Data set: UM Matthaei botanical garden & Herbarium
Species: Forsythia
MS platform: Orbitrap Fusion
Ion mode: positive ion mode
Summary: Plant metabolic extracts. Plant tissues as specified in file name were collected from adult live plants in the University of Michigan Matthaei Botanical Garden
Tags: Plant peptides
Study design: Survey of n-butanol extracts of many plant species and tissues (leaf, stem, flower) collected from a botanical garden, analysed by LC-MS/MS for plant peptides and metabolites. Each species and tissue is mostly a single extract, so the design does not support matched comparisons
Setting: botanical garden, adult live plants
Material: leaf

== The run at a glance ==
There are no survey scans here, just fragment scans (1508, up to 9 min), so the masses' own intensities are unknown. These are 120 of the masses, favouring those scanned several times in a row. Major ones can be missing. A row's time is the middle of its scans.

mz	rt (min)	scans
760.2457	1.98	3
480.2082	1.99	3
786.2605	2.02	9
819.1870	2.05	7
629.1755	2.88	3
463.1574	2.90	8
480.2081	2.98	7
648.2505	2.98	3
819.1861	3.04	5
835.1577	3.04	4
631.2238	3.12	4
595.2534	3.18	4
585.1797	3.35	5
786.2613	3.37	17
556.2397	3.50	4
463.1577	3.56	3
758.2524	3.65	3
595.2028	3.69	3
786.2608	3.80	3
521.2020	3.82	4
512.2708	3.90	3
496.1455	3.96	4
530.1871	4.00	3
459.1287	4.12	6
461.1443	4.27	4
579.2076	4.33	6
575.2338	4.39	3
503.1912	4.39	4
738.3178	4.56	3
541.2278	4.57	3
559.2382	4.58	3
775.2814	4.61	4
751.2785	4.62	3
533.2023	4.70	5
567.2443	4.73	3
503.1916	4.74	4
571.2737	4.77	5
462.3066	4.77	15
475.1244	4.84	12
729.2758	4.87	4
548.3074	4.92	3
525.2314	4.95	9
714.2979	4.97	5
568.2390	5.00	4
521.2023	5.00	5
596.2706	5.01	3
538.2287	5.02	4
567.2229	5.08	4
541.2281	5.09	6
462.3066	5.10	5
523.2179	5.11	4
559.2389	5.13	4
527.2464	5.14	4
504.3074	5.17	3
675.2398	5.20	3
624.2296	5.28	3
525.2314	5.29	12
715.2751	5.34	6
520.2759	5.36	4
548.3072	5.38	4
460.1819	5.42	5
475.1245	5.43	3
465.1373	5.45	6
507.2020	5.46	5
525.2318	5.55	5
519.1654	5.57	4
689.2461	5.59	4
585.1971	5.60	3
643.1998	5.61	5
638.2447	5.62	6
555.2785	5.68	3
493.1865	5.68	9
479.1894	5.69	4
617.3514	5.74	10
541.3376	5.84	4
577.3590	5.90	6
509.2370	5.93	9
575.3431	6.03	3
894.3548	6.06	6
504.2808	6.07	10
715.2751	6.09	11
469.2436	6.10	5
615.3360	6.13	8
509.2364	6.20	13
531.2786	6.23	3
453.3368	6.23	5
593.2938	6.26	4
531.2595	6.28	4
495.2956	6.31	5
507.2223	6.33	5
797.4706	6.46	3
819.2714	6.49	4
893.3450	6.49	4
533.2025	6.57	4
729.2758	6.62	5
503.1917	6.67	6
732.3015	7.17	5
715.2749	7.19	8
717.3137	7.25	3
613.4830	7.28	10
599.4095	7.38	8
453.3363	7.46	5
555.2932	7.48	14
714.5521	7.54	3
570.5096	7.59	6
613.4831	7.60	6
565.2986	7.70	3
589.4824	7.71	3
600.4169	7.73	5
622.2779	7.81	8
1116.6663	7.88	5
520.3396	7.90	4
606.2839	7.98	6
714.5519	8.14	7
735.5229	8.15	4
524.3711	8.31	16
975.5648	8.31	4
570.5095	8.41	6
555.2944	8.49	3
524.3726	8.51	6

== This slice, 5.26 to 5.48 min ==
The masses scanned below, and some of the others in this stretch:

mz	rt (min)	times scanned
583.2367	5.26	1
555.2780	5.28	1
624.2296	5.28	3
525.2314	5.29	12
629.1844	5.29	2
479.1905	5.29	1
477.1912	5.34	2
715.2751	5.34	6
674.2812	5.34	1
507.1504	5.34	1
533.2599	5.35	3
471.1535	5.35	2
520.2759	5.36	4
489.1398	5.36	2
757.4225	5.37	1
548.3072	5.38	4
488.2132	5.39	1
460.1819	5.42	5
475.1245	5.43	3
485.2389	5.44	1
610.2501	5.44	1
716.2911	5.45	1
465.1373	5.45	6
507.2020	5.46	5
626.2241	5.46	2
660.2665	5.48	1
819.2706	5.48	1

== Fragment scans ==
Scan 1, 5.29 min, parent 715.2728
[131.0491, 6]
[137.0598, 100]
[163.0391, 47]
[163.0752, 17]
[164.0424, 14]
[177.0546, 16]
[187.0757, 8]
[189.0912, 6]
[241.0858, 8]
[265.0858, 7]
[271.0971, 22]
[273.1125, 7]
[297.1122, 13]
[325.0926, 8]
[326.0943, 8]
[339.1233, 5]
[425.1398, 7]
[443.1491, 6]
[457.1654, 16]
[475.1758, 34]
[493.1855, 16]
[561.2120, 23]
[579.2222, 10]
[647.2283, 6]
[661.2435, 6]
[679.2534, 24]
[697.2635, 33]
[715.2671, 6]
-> Ion C40H43O12+, likely [M+H]+ of C40H42O12; structure open. Confidence 0.95. Class: Furanoid lignans.
Peaks:
  131.0491 = C9H7O+
  137.0598 = C8H9O2+
  163.0391 = C9H7O3+
  163.0752 = C10H11O2+
  177.0546 = C10H9O3+
  187.0757 = C12H11O2+
  189.0912 = C12H13O2+
  241.0858 = C15H13O3+
  265.0858 = C17H13O3+
  271.0971 = C16H15O4+
  273.1125 = C16H17O4+
  297.1122 = C18H17O4+
  325.0926 = C15H17O8+
  339.1233 = C20H19O5+
  425.1398 = C27H21O5+
  443.1491 = C27H23O6+
  457.1654 = C28H25O6+
  475.1758 = C28H27O7+
  493.1855 = C28H29O8+
  561.2120 = C32H33O9+
  579.2222 = C32H35O10+
  647.2283 = C39H35O9+
  661.2435 = C40H37O9+ (loss of 3 H2O)
  679.2534 = C40H39O10+ (loss of 2 H2O)

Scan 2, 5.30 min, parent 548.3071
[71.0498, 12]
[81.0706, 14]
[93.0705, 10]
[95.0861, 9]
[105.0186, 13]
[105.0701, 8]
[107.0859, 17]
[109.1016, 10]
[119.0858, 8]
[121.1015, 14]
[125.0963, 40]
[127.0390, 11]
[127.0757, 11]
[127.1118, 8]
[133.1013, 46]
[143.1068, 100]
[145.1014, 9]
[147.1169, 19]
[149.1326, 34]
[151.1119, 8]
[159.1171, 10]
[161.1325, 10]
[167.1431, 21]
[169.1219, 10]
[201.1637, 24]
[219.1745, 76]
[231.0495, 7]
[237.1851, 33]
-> Ion C26H46NO11+, likely [M+NH4]+ of C26H42O11; structure open. Confidence 0.97.
Peaks:
  71.0498 = C4H7O+
  81.0706 = C6H9+
  93.0705 = C7H9+
  95.0861 = C7H11+
  105.0186 = C3H5O4+
  105.0701 = C8H9+
  107.0859 = C8H11+
  109.1016 = C8H13+
  119.0858 = C9H11+
  121.1015 = C9H13+
  125.0963 = C8H13O+
  127.0390 = C6H7O3+
  127.0757 = C7H11O2+
  127.1118 = C8H15O+
  133.1013 = C10H13+
  143.1068 = C8H15O2+
  145.1014 = C11H13+
  147.1169 = C11H15+
  149.1326 = C11H17+
  151.1119 = C10H15O+
  159.1171 = C12H15+
  161.1325 = C12H17+
  167.1431 = C11H19O+
  169.1219 = C10H17O2+
  201.1637 = C15H21+
  219.1745 = C15H23O+
  237.1851 = C15H25O2+

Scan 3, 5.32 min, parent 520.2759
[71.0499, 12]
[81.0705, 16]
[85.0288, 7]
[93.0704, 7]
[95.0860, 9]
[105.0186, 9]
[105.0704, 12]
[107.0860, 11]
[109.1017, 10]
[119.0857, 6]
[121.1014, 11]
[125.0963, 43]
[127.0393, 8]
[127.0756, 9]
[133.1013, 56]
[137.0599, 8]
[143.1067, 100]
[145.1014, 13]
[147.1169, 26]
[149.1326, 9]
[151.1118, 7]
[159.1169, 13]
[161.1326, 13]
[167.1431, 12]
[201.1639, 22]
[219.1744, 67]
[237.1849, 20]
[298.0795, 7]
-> Ion C24H42NO11+, likely [M+NH4]+ of C24H38O11; structure open. Confidence 0.95.
Peaks:
  71.0499 = C4H7O+
  81.0705 = C6H9+
  85.0288 = C4H5O2+
  93.0704 = C7H9+
  95.0860 = C7H11+
  105.0186 = C3H5O4+
  105.0704 = C8H9+
  107.0860 = C8H11+
  109.1017 = C8H13+
  119.0857 = C9H11+
  121.1014 = C9H13+
  125.0963 = C8H13O+
  127.0393 = C6H7O3+
  127.0756 = C7H11O2+
  133.1013 = C10H13+
  137.0599 = C8H9O2+
  143.1067 = C8H15O2+
  145.1014 = C11H13+
  147.1169 = C11H15+
  149.1326 = C11H17+
  151.1118 = C10H15O+
  159.1169 = C12H15+
  161.1326 = C12H17+
  167.1431 = C11H19O+
  201.1639 = C15H21+
  219.1744 = C15H23O+
  237.1849 = C15H25O2+

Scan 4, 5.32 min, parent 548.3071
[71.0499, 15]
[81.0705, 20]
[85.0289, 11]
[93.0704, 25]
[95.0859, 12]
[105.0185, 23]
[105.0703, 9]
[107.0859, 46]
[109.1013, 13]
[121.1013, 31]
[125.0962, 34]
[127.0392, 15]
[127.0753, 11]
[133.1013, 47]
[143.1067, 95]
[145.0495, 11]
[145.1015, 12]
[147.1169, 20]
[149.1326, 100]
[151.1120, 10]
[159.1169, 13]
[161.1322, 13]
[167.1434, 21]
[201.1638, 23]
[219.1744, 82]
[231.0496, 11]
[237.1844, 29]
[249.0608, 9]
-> Ion C26H46NO11+, likely [M+NH4]+ of C26H42O11; structure open. Confidence 0.97.
Peaks:
  71.0499 = C4H7O+
  81.0705 = C6H9+
  85.0289 = C4H5O2+
  93.0704 = C7H9+
  95.0859 = C7H11+
  105.0185 = C3H5O4+
  105.0703 = C8H9+
  107.0859 = C8H11+
  109.1013 = C8H13+
  121.1013 = C9H13+
  125.0962 = C8H13O+
  127.0392 = C6H7O3+
  127.0753 = C7H11O2+
  133.1013 = C10H13+
  143.1067 = C8H15O2+
  145.0495 = C6H9O4+
  145.1015 = C11H13+
  147.1169 = C11H15+
  149.1326 = C11H17+
  151.1120 = C10H15O+
  159.1169 = C12H15+
  161.1322 = C12H17+
  167.1434 = C11H19O+
  201.1638 = C15H21+
  219.1744 = C15H23O+
  249.0608 = C9H13O8+

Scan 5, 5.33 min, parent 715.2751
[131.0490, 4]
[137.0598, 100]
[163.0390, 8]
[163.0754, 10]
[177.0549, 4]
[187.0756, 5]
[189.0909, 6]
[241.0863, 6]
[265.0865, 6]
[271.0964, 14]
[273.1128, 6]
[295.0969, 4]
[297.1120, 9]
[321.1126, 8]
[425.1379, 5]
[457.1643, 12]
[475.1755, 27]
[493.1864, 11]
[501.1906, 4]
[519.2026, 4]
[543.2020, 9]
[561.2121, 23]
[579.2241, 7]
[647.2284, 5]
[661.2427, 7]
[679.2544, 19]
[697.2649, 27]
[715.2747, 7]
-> Ion C40H43O12+, likely [M+H]+ of C40H42O12; structure open. Confidence 0.97. Class: Furanoid lignans.
Peaks:
  131.0490 = C9H7O+
  137.0598 = C8H9O2+
  163.0390 = C9H7O3+
  163.0754 = C10H11O2+
  177.0549 = C10H9O3+
  187.0756 = C12H11O2+
  189.0909 = C12H13O2+
  241.0863 = C15H13O3+
  265.0865 = C17H13O3+
  271.0964 = C16H15O4+
  273.1128 = C16H17O4+
  295.0969 = C18H15O4+
  297.1120 = C18H17O4+
  321.1126 = C20H17O4+
  457.1643 = C28H25O6+
  475.1755 = C28H27O7+
  493.1864 = C28H29O8+
  501.1906 = C30H29O7+
  519.2026 = C30H31O8+
  543.2020 = C32H31O8+
  561.2121 = C32H33O9+
  579.2241 = C32H35O10+
  647.2284 = C39H35O9+
  661.2427 = C40H37O9+ (loss of 3 H2O)
  679.2544 = C40H39O10+ (loss of 2 H2O)
  697.2649 = C40H41O11+ (loss of H2O)
  715.2747 = C40H43O12+ (precursor)

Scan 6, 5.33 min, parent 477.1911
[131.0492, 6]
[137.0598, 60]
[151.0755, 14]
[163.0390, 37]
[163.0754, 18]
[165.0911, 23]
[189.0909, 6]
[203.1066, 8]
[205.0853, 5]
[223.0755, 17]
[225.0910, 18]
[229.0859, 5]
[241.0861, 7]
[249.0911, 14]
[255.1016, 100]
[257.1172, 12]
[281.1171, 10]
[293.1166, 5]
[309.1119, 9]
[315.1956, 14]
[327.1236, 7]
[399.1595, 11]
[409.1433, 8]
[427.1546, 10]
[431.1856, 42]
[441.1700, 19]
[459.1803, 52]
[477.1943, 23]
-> Ion formula C28H29O7+; adduct and structure open. Confidence 1.00.
Peaks:
  131.0492 = C9H7O+
  137.0598 = C8H9O2+
  151.0755 = C9H11O2+
  163.0390 = C9H7O3+
  163.0754 = C10H11O2+
  165.0911 = C10H13O2+
  189.0909 = C12H13O2+
  203.1066 = C13H15O2+
  223.0755 = C15H11O2+
  225.0910 = C15H13O2+
  229.0859 = C14H13O3+
  241.0861 = C15H13O3+
  249.0911 = C17H13O2+
  255.1016 = C16H15O3+
  257.1172 = C16H17O3+
  281.1171 = C18H17O3+
  309.1119 = C19H17O4+
  327.1236 = C19H19O5+
  399.1595 = C26H23O4+ (loss of C2H6O3)
  409.1433 = C27H21O4+
  427.1546 = C27H23O5+
  431.1856 = C27H27O5+ (loss of CH2O2)
  441.1700 = C28H25O5+ (loss of 2 H2O)
  459.1803 = C28H27O6+ (loss of H2O)
  477.1943 = C28H29O7+ (precursor)

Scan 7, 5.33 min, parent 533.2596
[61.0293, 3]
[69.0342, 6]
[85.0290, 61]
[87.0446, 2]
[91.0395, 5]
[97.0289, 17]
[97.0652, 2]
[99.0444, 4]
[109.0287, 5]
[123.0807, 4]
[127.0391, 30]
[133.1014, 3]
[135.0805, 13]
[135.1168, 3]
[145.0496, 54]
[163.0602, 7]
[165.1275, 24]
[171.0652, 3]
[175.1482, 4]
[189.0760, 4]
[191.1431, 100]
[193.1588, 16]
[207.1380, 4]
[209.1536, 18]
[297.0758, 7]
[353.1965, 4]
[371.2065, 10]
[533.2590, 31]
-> Ion formula C25H41O12+; adduct and structure open. Confidence 0.98.
Peaks:
  69.0342 = C4H5O+
  85.0290 = C4H5O2+
  91.0395 = C3H7O3+
  97.0289 = C5H5O2+
  109.0287 = C6H5O2+
  127.0391 = C6H7O3+
  135.0805 = C9H11O+
  145.0496 = C6H9O4+
  163.0602 = C6H11O5+
  165.1275 = C11H17O+
  175.1482 = C13H19+
  191.1431 = C13H19O+
  193.1588 = C13H21O+
  207.1380 = C13H19O2+
  209.1536 = C13H21O2+
  371.2065 = C19H31O7+
  533.2590 = C25H41O12+ (precursor)

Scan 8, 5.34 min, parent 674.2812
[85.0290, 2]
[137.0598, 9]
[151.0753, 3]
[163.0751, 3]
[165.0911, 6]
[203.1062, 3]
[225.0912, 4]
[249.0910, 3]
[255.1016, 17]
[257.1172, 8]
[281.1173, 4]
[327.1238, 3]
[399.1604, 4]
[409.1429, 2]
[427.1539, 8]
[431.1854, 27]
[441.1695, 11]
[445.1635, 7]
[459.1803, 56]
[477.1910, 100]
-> Ion C34H44NO13+, likely [M+NH4]+ of C34H40O13; structure open. Confidence 0.87.
Peaks:
  137.0598 = C8H9O2+
  165.0911 = C10H13O2+
  225.0912 = C15H13O2+
  255.1016 = C16H15O3+
  257.1172 = C16H17O3+
  281.1173 = C18H17O3+
  431.1854 = C27H27O5+
  477.1910 = C28H29O7+

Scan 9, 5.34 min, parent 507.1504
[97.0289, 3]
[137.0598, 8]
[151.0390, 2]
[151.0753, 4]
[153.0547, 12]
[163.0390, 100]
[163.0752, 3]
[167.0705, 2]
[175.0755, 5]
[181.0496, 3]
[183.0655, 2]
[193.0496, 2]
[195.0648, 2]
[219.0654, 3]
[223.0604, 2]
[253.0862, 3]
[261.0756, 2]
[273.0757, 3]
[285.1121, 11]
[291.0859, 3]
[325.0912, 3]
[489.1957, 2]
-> Ion formula C24H27O12+; adduct and structure open. Confidence 0.97.
Peaks:
  137.0598 = C8H9O2+
  153.0547 = C8H9O3+
  163.0390 = C9H7O3+
  175.0755 = C11H11O2+
  285.1121 = C17H17O4+

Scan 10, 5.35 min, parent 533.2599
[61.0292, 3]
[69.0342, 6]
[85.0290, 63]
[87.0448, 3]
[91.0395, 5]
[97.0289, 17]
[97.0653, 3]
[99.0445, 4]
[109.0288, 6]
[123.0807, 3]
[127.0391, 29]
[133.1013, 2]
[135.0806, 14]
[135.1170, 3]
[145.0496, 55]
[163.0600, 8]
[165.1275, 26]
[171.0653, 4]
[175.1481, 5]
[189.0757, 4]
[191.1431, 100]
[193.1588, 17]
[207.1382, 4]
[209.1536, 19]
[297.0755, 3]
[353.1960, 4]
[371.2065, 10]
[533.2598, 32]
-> Ion formula C25H41O12+; adduct and structure open. Confidence 0.98.
Peaks:
  69.0342 = C4H5O+
  85.0290 = C4H5O2+
  91.0395 = C3H7O3+
  97.0289 = C5H5O2+
  99.0445 = C5H7O2+
  109.0288 = C6H5O2+
  127.0391 = C6H7O3+
  135.0806 = C9H11O+
  145.0496 = C6H9O4+
  163.0600 = C6H11O5+
  165.1275 = C11H17O+
  175.1481 = C13H19+
  191.1431 = C13H19O+
  193.1588 = C13H21O+
  207.1382 = C13H19O2+
  209.1536 = C13H21O2+
  353.1960 = C19H29O6+
  371.2065 = C19H31O7+
  533.2598 = C25H41O12+ (precursor)

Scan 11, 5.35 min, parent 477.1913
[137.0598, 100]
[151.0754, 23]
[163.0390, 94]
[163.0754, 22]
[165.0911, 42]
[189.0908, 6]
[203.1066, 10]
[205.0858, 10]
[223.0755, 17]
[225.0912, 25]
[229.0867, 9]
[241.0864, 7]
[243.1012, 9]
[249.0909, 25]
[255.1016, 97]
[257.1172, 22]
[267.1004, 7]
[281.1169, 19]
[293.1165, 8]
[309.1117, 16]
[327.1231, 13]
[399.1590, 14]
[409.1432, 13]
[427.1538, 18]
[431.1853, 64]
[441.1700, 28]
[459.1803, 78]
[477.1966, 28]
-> Ion formula C28H29O7+; adduct and structure open. Confidence 1.00.
Peaks:
  137.0598 = C8H9O2+
  151.0754 = C9H11O2+
  163.0390 = C9H7O3+
  163.0754 = C10H11O2+
  165.0911 = C10H13O2+
  189.0908 = C12H13O2+
  203.1066 = C13H15O2+
  205.0858 = C12H13O3+
  223.0755 = C15H11O2+
  225.0912 = C15H13O2+
  229.0867 = C14H13O3+
  241.0864 = C15H13O3+
  249.0909 = C17H13O2+
  255.1016 = C16H15O3+
  257.1172 = C16H17O3+
  327.1231 = C19H19O5+
  399.1590 = C26H23O4+ (loss of C2H6O3)
  409.1432 = C27H21O4+
  427.1538 = C27H23O5+
  431.1853 = C27H27O5+ (loss of CH2O2)
  441.1700 = C28H25O5+ (loss of 2 H2O)
  459.1803 = C28H27O6+ (loss of H2O)
  477.1966 = C28H29O7+ (precursor)

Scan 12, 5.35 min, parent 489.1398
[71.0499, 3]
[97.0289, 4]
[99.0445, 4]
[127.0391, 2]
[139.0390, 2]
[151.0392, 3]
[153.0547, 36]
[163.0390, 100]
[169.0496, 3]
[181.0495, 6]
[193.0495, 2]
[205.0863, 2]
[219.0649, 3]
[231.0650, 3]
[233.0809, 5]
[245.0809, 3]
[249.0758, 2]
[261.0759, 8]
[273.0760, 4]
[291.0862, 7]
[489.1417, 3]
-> Tentative composition C24H25O11+. Confidence 0.78.
Peaks:
  99.0445 = C5H7O2+
  153.0547 = C8H9O3+
  163.0390 = C9H7O3+
  181.0495 = C9H9O4+
  233.0809 = C13H13O4+
  261.0759 = C14H13O5+
  291.0862 = C15H15O6+
  489.1417 = C24H25O11+ (precursor)

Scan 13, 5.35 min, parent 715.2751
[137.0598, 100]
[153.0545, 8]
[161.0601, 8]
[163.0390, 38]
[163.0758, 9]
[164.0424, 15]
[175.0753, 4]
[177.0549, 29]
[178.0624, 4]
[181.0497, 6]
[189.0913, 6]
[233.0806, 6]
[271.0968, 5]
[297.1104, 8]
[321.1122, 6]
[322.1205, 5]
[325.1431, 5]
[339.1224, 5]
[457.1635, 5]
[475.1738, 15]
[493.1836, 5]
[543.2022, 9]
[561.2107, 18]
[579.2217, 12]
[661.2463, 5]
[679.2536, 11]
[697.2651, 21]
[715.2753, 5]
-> Ion C40H43O12+, likely [M+H]+ of C40H42O12; structure open. Confidence 0.86. Class: Furanoid lignans.
Peaks:
  137.0598 = C8H9O2+
  153.0545 = C8H9O3+
  161.0601 = C10H9O2+
  163.0390 = C9H7O3+
  163.0758 = C10H11O2+
  175.0753 = C11H11O2+
  177.0549 = C10H9O3+
  181.0497 = C9H9O4+
  189.0913 = C12H13O2+
  233.0806 = C13H13O4+
  271.0968 = C16H15O4+
  321.1122 = C20H17O4+
  339.1224 = C20H19O5+
  543.2022 = C32H31O8+
  661.2463 = C40H37O9+ (loss of 3 H2O)
  679.2536 = C40H39O10+ (loss of 2 H2O)
  697.2651 = C40H41O11+ (loss of H2O)
  715.2753 = C40H43O12+ (precursor)

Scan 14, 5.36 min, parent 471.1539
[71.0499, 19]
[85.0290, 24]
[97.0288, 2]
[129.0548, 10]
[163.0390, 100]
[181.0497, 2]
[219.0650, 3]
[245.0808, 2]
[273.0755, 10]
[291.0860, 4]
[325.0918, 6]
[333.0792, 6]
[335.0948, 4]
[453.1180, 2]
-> Fragments with one fitting formula: 129.0548 C6H9O3+, 85.0290 C4H5O2+, 71.0499 C4H7O+.

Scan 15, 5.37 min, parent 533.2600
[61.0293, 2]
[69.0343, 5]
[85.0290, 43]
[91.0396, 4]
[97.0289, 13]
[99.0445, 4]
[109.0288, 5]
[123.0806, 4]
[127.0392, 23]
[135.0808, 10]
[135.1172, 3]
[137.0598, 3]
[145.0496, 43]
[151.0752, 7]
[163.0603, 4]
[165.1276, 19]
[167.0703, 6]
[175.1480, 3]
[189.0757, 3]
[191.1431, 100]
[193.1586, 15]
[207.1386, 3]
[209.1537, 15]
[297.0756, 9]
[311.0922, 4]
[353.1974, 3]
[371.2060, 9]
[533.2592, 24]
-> Ion formula C25H41O12+; adduct and structure open. Confidence 0.98.
Peaks:
  69.0343 = C4H5O+
  85.0290 = C4H5O2+
  91.0396 = C3H7O3+
  97.0289 = C5H5O2+
  109.0288 = C6H5O2+
  127.0392 = C6H7O3+
  135.0808 = C9H11O+
  145.0496 = C6H9O4+
  151.0752 = C9H11O2+
  165.1276 = C11H17O+
  167.0703 = C9H11O3+
  191.1431 = C13H19O+
  193.1586 = C13H21O+
  209.1537 = C13H21O2+
  533.2592 = C25H41O12+ (precursor)

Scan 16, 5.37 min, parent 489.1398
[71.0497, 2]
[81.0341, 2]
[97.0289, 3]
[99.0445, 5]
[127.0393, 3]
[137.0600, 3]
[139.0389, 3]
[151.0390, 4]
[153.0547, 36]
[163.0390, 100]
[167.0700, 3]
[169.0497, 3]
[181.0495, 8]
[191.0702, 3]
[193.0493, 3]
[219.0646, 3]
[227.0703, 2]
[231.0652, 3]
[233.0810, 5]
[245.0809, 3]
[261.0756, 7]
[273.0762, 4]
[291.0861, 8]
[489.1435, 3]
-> Tentative composition C24H25O11+. Confidence 0.78.
Peaks:
  99.0445 = C5H7O2+
  153.0547 = C8H9O3+
  163.0390 = C9H7O3+
  181.0495 = C9H9O4+
  233.0810 = C13H13O4+
  261.0756 = C14H13O5+
  291.0861 = C15H15O6+
  489.1435 = C24H25O11+ (precursor)

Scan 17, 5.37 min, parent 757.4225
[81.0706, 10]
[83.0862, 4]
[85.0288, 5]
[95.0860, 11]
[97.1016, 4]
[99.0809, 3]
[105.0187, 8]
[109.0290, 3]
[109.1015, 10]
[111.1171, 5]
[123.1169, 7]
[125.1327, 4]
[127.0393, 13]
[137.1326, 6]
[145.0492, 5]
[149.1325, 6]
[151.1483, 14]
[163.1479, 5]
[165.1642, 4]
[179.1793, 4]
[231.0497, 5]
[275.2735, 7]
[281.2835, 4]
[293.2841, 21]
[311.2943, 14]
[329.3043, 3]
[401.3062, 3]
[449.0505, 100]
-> Fragments with one fitting formula: 151.1483 C11H19+, 149.1325 C11H17+, 137.1326 C10H17+, 127.0393 C6H7O3+, 123.1169 C9H15+, 111.1171 C8H15+, 109.1015 C8H13+, 105.0187 C3H5O4+, 95.0860 C7H11+, 85.0288 C4H5O2+, 81.0706 C6H9+.

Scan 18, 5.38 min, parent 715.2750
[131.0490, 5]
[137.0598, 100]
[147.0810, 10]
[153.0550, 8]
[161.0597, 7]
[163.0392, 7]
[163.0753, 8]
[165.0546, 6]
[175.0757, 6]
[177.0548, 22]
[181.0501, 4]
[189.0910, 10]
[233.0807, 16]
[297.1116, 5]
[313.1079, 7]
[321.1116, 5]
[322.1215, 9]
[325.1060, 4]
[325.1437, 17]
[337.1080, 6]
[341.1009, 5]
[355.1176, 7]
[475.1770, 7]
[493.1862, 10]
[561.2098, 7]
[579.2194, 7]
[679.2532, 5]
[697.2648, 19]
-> Ion C40H43O12+, likely [M+H]+ of C40H42O12; structure open. Confidence 0.89. Class: Furanoid lignans.
Peaks:
  131.0490 = C9H7O+
  137.0598 = C8H9O2+
  147.0810 = C10H11O+
  153.0550 = C8H9O3+
  161.0597 = C10H9O2+
  163.0392 = C9H7O3+
  163.0753 = C10H11O2+
  165.0546 = C9H9O3+
  175.0757 = C11H11O2+
  177.0548 = C10H9O3+
  181.0501 = C9H9O4+
  189.0910 = C12H13O2+
  233.0807 = C13H13O4+
  313.1079 = C18H17O5+
  325.1437 = C20H21O4+
  337.1080 = C20H17O5+
  355.1176 = C20H19O6+
  475.1770 = C28H27O7+
  493.1862 = C28H29O8+
  579.2194 = C39H31O5+
  679.2532 = C40H39O10+ (loss of 2 H2O)
  697.2648 = C40H41O11+ (loss of H2O)

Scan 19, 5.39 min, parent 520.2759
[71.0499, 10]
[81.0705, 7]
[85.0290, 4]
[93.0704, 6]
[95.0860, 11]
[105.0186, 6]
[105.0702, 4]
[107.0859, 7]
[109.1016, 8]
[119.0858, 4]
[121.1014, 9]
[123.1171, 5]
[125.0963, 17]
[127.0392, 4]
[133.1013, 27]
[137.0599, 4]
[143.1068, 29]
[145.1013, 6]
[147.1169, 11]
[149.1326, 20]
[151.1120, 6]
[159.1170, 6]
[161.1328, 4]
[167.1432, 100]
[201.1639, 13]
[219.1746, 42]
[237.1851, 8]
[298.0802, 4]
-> Ion C24H42NO11+, likely [M+NH4]+ of C24H38O11; structure open. Confidence 0.95.
Peaks:
  71.0499 = C4H7O+
  81.0705 = C6H9+
  93.0704 = C7H9+
  95.0860 = C7H11+
  105.0186 = C3H5O4+
  107.0859 = C8H11+
  109.1016 = C8H13+
  121.1014 = C9H13+
  123.1171 = C9H15+
  125.0963 = C8H13O+
  127.0392 = C6H7O3+
  133.1013 = C10H13+
  137.0599 = C8H9O2+
  143.1068 = C8H15O2+
  145.1013 = C11H13+
  147.1169 = C11H15+
  149.1326 = C11H17+
  151.1120 = C10H15O+
  159.1170 = C12H15+
  161.1328 = C12H17+
  167.1432 = C11H19O+
  201.1639 = C15H21+
  219.1746 = C15H23O+
  237.1851 = C15H25O2+

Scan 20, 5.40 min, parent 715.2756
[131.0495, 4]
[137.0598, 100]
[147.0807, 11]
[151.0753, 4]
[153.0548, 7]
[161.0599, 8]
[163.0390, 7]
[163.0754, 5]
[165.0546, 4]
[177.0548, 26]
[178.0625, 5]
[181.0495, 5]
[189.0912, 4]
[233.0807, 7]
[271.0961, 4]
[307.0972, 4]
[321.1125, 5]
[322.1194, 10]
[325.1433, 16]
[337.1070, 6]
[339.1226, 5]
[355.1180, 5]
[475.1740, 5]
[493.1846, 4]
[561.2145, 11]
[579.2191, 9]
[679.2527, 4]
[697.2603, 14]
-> Ion C40H43O12+, likely [M+H]+ of C40H42O12; structure open. Confidence 0.89. Class: Furanoid lignans.
Peaks:
  137.0598 = C8H9O2+
  147.0807 = C10H11O+
  153.0548 = C8H9O3+
  161.0599 = C10H9O2+
  163.0390 = C9H7O3+
  163.0754 = C10H11O2+
  165.0546 = C9H9O3+
  177.0548 = C10H9O3+
  181.0495 = C9H9O4+
  189.0912 = C12H13O2+
  233.0807 = C13H13O4+
  321.1125 = C20H17O4+
  325.1433 = C20H21O4+
  337.1070 = C20H17O5+
  339.1226 = C20H19O5+
  355.1180 = C20H19O6+
  561.2145 = C32H33O9+
  579.2191 = C39H31O5+

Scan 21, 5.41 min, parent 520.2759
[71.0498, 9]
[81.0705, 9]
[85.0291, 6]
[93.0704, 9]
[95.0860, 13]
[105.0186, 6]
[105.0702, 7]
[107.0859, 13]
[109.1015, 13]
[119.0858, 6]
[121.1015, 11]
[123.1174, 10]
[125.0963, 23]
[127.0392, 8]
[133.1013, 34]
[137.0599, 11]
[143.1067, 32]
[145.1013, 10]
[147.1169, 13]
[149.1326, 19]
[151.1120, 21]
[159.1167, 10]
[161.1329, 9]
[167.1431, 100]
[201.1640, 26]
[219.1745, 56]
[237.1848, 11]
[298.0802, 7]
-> Ion C24H42NO11+, likely [M+NH4]+ of C24H38O11; structure open. Confidence 0.95.
Peaks:
  71.0498 = C4H7O+
  81.0705 = C6H9+
  85.0291 = C4H5O2+
  93.0704 = C7H9+
  95.0860 = C7H11+
  105.0186 = C3H5O4+
  105.0702 = C8H9+
  107.0859 = C8H11+
  109.1015 = C8H13+
  119.0858 = C9H11+
  121.1015 = C9H13+
  123.1174 = C9H15+
  125.0963 = C8H13O+
  127.0392 = C6H7O3+
  133.1013 = C10H13+
  137.0599 = C8H9O2+
  143.1067 = C8H15O2+
  145.1013 = C11H13+
  147.1169 = C11H15+
  149.1326 = C11H17+
  151.1120 = C10H15O+
  159.1167 = C12H15+
  161.1329 = C12H17+
  167.1431 = C11H19O+
  201.1640 = C15H21+
  219.1745 = C15H23O+
  237.1848 = C15H25O2+

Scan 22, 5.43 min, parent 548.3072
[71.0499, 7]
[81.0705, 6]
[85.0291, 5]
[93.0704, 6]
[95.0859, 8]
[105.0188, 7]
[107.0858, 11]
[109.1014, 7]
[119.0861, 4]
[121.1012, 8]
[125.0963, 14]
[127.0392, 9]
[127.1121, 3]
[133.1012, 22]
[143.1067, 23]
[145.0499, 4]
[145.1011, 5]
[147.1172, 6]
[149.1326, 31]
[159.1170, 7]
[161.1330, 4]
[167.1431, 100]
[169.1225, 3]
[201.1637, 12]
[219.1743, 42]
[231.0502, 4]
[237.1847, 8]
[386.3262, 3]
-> Ion C26H46NO11+, likely [M+NH4]+ of C26H42O11; structure open. Confidence 0.98.
Peaks:
  71.0499 = C4H7O+
  81.0705 = C6H9+
  85.0291 = C4H5O2+
  93.0704 = C7H9+
  95.0859 = C7H11+
  105.0188 = C3H5O4+
  107.0858 = C8H11+
  109.1014 = C8H13+
  119.0861 = C9H11+
  121.1012 = C9H13+
  125.0963 = C8H13O+
  127.0392 = C6H7O3+
  133.1012 = C10H13+
  143.1067 = C8H15O2+
  145.1011 = C11H13+
  147.1172 = C11H15+
  149.1326 = C11H17+
  159.1170 = C12H15+
  161.1330 = C12H17+
  167.1431 = C11H19O+
  201.1637 = C15H21+
  219.1743 = C15H23O+
  237.1847 = C15H25O2+

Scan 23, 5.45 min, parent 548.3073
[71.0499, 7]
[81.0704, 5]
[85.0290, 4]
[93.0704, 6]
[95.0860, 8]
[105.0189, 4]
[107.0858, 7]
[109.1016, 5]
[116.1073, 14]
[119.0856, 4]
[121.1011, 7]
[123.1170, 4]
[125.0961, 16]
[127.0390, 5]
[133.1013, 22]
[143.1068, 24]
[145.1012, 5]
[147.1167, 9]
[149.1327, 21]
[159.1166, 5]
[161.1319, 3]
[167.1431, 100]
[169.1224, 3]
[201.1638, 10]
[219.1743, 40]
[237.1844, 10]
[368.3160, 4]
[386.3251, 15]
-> Ion C26H46NO11+, likely [M+NH4]+ of C26H42O11; structure open. Confidence 0.97.
Peaks:
  71.0499 = C4H7O+
  81.0704 = C6H9+
  85.0290 = C4H5O2+
  93.0704 = C7H9+
  95.0860 = C7H11+
  107.0858 = C8H11+
  109.1016 = C8H13+
  121.1011 = C9H13+
  123.1170 = C9H15+
  125.0961 = C8H13O+
  127.0390 = C6H7O3+
  133.1013 = C10H13+
  143.1068 = C8H15O2+
  145.1012 = C11H13+
  147.1167 = C11H15+
  149.1327 = C11H17+
  159.1166 = C12H15+
  167.1431 = C11H19O+
  201.1638 = C15H21+
  219.1743 = C15H23O+

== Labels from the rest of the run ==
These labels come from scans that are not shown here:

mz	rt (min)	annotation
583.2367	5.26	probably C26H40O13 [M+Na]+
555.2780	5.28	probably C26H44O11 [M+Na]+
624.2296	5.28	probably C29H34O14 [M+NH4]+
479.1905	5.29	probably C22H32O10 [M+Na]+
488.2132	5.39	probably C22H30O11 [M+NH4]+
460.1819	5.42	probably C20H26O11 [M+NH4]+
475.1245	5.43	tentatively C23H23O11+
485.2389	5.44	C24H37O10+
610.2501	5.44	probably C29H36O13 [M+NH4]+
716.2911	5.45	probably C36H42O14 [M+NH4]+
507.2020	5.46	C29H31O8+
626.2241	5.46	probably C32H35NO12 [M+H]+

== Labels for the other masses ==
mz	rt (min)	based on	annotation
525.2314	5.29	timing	probably [M+Na]+ of the molecule that gives 520.2759 (C24H38O11)
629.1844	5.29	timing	probably [M+Na]+ of the molecule that gives 624.2296 (C29H34O14)
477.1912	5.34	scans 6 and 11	C28H29O7+
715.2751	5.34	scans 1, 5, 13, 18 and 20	probably C40H42O12 [M+H]+
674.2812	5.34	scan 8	probably C34H40O13 [M+NH4]+
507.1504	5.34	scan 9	C24H27O12+
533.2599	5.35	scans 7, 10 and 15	C25H41O12+
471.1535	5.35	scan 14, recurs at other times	unknown (perhaps background, or a peak's tail)
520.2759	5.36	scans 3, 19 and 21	probably C24H38O11 [M+NH4]+
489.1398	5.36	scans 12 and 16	tentatively C24H25O11+
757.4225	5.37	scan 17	unknown
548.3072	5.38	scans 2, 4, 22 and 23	probably C26H42O11 [M+NH4]+
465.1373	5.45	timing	probably [M+Na]+ of the molecule that gives 460.1819 (C20H26O11)
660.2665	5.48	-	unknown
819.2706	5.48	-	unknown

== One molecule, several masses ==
- At 5.28 min, 2 masses probably come from one molecule, C29H34O14: 624.2296 [M+NH4]+ and 629.1844 [M+Na]+.
- At 5.36 min, 2 masses probably come from one molecule, C24H38O11: 520.2759 [M+NH4]+ and 525.2314 [M+Na]+.
- At 5.42 min, 2 masses probably come from one molecule, C20H26O11: 460.1819 [M+NH4]+ and 465.1373 [M+Na]+.